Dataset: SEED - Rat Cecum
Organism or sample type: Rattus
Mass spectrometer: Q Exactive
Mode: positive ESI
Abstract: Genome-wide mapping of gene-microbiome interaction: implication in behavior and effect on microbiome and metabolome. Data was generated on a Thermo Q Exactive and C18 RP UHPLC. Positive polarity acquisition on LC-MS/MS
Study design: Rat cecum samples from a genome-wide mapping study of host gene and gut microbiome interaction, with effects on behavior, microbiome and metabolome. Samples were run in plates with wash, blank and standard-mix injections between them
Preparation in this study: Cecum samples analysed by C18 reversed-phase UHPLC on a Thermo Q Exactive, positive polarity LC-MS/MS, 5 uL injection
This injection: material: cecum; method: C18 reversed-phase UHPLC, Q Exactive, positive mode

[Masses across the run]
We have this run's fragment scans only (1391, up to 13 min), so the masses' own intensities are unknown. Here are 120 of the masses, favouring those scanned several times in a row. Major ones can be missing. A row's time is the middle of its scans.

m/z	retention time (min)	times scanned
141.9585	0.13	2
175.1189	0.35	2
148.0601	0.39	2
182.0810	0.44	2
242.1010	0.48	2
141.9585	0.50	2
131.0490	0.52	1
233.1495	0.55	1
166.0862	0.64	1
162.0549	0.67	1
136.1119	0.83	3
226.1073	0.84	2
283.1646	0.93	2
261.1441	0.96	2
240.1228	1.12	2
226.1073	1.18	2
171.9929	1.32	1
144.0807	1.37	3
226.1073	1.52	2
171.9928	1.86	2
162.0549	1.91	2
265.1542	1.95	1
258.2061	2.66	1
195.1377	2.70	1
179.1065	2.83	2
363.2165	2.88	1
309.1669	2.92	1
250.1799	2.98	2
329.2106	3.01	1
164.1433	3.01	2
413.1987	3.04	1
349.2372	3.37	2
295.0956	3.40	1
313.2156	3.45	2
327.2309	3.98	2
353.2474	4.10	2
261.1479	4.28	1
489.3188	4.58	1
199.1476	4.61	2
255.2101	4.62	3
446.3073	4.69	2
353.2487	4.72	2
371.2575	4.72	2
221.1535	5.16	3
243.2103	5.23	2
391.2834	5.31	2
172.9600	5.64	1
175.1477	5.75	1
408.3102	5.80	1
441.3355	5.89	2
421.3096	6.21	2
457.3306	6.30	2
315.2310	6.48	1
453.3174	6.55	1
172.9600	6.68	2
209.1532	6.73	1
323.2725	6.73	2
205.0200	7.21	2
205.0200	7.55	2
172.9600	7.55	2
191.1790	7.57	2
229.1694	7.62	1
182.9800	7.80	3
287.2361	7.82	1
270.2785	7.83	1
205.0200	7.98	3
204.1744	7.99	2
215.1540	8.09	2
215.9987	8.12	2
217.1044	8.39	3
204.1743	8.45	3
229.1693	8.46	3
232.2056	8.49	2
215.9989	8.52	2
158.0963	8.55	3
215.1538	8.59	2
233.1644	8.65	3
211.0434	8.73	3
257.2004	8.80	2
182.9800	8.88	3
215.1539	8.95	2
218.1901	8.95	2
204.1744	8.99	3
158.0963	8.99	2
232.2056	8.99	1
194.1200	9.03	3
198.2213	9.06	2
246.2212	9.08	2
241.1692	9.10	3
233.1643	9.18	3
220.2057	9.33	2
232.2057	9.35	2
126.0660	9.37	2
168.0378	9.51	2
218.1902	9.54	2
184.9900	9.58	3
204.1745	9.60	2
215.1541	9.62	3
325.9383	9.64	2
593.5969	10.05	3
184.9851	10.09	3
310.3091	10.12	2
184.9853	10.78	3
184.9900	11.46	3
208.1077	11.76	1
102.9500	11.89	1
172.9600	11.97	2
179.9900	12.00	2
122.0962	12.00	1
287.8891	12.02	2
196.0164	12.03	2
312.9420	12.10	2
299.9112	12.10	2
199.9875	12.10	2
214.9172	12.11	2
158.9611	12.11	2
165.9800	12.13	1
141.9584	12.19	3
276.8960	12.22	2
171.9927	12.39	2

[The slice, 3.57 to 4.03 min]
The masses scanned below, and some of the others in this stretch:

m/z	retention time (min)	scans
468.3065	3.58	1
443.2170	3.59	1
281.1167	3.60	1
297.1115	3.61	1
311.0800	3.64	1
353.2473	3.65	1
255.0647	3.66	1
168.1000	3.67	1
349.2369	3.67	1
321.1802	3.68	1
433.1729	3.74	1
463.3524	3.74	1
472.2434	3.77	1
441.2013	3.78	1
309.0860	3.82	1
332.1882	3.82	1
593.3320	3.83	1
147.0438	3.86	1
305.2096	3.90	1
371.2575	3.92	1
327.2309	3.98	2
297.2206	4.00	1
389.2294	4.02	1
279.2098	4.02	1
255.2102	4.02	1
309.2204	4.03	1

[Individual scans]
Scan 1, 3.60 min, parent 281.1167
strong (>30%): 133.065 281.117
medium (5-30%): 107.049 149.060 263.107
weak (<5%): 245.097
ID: Ion formula C18H17O3+; adduct and structure open.
Peaks:
107.049 C7H7O+
133.065 C9H9O+
149.060 C9H9O2+
263.107 C18H15O2+ loss of H2O
281.117 C18H17O3+ (precursor)

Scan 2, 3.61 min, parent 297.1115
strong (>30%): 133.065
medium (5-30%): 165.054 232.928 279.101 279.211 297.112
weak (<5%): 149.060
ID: Ion formula C18H17O4+; adduct and structure open.
Peaks:
133.065 C9H9O+
149.060 C9H9O2+
165.054 C9H9O3+
279.101 C18H15O3+ loss of H2O
297.112 C18H17O4+ (precursor)

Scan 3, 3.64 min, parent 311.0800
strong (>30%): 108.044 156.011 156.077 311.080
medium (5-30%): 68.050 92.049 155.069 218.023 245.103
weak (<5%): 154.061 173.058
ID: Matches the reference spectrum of Sulfadimethoxine. Formula C12H14N4O4S, ion [M+H]+, structure COc1cc(NS(=O)(=O)c2ccc(N)cc2)nc(OC)n1. Ambiguous: Sulfadoxine (COc1ncnc(NS(=O)(=O)c2ccc(N)cc2)c1OC) fits too. Class: Benzene and substituted derivatives.
Peaks:
92.049 C6H6N+
108.044 C6H6NO+
154.061 C6H8N3O2+
156.011 C6H6NO2S+
156.077 C6H10N3O2+
218.023 C6H8N3O4S+ loss of C6H7N
245.103 C12H13N4O2+ loss of H2O2S
311.080 C12H15N4O4S+ (precursor)

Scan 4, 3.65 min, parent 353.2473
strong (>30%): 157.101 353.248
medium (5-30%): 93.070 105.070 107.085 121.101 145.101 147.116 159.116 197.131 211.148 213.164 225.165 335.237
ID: Ion formula C24H33O2+; adduct and structure open. Class: Steroids and steroid derivatives.
Peaks:
93.070 C7H9+
105.070 C8H9+
107.085 C8H11+
121.101 C9H13+
145.101 C11H13+
147.116 C11H15+
157.101 C12H13+
159.116 C12H15+
197.131 C15H17+
211.148 C16H19+
213.164 C16H21+
335.237 C24H31O+ loss of H2O
353.248 C24H33O2+ (precursor)

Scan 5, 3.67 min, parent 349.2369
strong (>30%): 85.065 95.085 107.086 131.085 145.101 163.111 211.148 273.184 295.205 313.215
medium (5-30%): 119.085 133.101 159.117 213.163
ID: Likely formula C21H32O4 ([M+H]+, ion C21H33O4+).
Chance of each structure for C21H32O4 [M+H]+:
CC(=O)C1CCC2(O)C1(C)CCC1C34CCC(O)CC3CCC12OC4: 0.06
CC(=O)C1(O)CCC2C3CCC4CC(O)CCC4(C)C3C(=O)CC21C: 0.05
Alfadolone, CC12CC(=O)C3C(CCC4CC(O)CCC43C)C1CCC2C(=O)CO: 0.04
CC(=O)C1CCC2C3CCC4CC(O)C(O)CC4(C)C3C(=O)CC12C: 0.03
other: 0.82
Peaks:
85.065 C5H9O+
95.085 C7H11+
107.086 C8H11+
119.085 C9H11+
131.085 C10H11+
133.101 C10H13+
145.101 C11H13+
159.117 C12H15+
163.111 C11H15O+
213.163 C16H21+
273.184 C18H25O2+ loss of C3H8O2
295.205 C21H27O+ loss of 3 H2O
313.215 C21H29O2+ loss of 2 H2O

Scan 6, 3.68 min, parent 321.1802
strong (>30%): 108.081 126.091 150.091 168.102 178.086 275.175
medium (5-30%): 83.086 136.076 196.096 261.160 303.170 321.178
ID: Likely formula C17H24N2O4 ([M+H]+, ion C17H25N2O4+).
Peaks:
83.086 C6H11+
108.081 C7H10N+
126.091 C7H12NO+
136.076 C8H10NO+
150.091 C9H12NO+
168.102 C9H14NO2+
178.086 C10H12NO2+
196.096 C10H14NO3+
261.160 C15H21N2O2+ loss of C2H4O2
275.175 C16H23N2O2+ loss of CH2O2
303.170 C17H23N2O3+ loss of H2O
321.178 C17H25N2O4+ (precursor)

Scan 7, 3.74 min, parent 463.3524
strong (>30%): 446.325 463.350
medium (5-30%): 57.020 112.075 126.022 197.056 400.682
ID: Ion formula C27H47N2O4+; adduct and structure open. Class: Steroids and steroid derivatives.
Peaks:
112.075 C6H10NO+
197.056 C8H9N2O4+
446.325 C27H44NO4+ loss of NH3
463.350 C27H47N2O4+ (precursor)

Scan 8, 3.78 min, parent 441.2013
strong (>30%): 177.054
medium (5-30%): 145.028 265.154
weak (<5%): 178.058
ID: Diferuloyl putrescine, C24H28N2O6, [M+H]+, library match (level 2). SMILES c1(OC)cc(C=CC(=O)NCCCCNC(=O)C=Cc2ccc(O)c(OC)c2)ccc1O. Belongs to Benzenoids > Phenols.
Peaks:
145.028 C9H5O2+
177.054 C10H9O3+ feruloyl acylium
265.154 C14H21N2O3+ from *NCCCCNC(=O)C=Cc1ccc(O)c(OC)c1

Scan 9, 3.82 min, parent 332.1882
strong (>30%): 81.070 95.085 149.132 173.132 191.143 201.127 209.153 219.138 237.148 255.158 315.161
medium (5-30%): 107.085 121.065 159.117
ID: Ion formula C16H30NO4S+; adduct and structure open.
Peaks:
81.070 C6H9+
95.085 C7H11+
107.085 C8H11+
121.065 C8H9O+
149.132 C11H17+
159.117 C12H15+
173.132 C13H17+
191.143 C13H19O+
201.127 C14H17O+
209.153 C13H21O2+
219.138 C14H19O2+
237.148 C14H21O3+
255.158 C14H23O4+ loss of C2H7NS
315.161 C16H27O4S+ loss of NH3

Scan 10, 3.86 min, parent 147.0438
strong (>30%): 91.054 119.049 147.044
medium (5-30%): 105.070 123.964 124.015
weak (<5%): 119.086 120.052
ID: Ion formula C9H7O2+; adduct and structure open.
Peaks:
91.054 C7H7+ loss of C2O2
119.049 C8H7O+ loss of CO
147.044 C9H7O2+ (precursor)

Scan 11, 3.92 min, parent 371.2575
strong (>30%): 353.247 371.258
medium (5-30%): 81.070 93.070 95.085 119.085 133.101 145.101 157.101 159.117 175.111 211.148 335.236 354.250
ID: Ion formula C24H35O3+; adduct and structure open. Class: Steroids and steroid derivatives.
Peaks:
81.070 C6H9+
93.070 C7H9+
95.085 C7H11+
119.085 C9H11+
133.101 C10H13+
145.101 C11H13+
157.101 C12H13+
159.117 C12H15+
175.111 C12H15O+
211.148 C16H19+
335.236 C24H31O+ loss of 2 H2O
353.247 C24H33O2+ loss of H2O
371.258 C24H35O3+ (precursor)

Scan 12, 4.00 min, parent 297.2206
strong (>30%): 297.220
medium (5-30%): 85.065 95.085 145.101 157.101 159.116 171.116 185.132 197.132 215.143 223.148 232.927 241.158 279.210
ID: Ion formula C21H29O+; adduct and structure open. Class: Steroids and steroid derivatives.
Peaks:
85.065 C5H9O+
95.085 C7H11+
145.101 C11H13+
157.101 C12H13+
159.116 C12H15+
171.116 C13H15+
185.132 C14H17+
197.132 C15H17+
215.143 C15H19O+ loss of C6H10
223.148 C17H19+ loss of C4H10O
241.158 C17H21O+ loss of C4H8
279.210 C21H27+ loss of H2O
297.220 C21H29O+ (precursor)

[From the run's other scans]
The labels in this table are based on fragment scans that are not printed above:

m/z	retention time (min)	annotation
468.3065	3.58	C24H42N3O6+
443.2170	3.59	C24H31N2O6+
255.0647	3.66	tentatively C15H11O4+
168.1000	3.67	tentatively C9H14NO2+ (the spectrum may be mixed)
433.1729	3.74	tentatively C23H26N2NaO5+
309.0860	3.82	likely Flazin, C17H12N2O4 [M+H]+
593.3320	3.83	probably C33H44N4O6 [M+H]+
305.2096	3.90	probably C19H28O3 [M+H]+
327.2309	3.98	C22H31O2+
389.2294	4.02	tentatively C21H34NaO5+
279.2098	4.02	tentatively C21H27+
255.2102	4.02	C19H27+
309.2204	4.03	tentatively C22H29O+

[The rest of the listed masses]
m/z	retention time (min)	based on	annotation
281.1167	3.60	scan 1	C18H17O3+
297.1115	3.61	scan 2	C18H17O4+
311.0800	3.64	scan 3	putatively Sulfadimethoxine or an isomer, C12H14N4O4S [M+H]+, often an added standard
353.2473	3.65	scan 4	C24H33O2+
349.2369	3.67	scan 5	probably C21H32O4 [M+H]+
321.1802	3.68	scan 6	probably C17H24N2O4 [M+H]+
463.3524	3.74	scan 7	C27H47N2O4+
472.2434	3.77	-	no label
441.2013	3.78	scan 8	putatively Diferuloyl putrescine, C24H28N2O6 [M+H]+
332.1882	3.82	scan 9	C16H30NO4S+
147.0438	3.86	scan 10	C9H7O2+
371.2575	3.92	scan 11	C24H35O3+
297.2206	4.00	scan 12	C21H29O+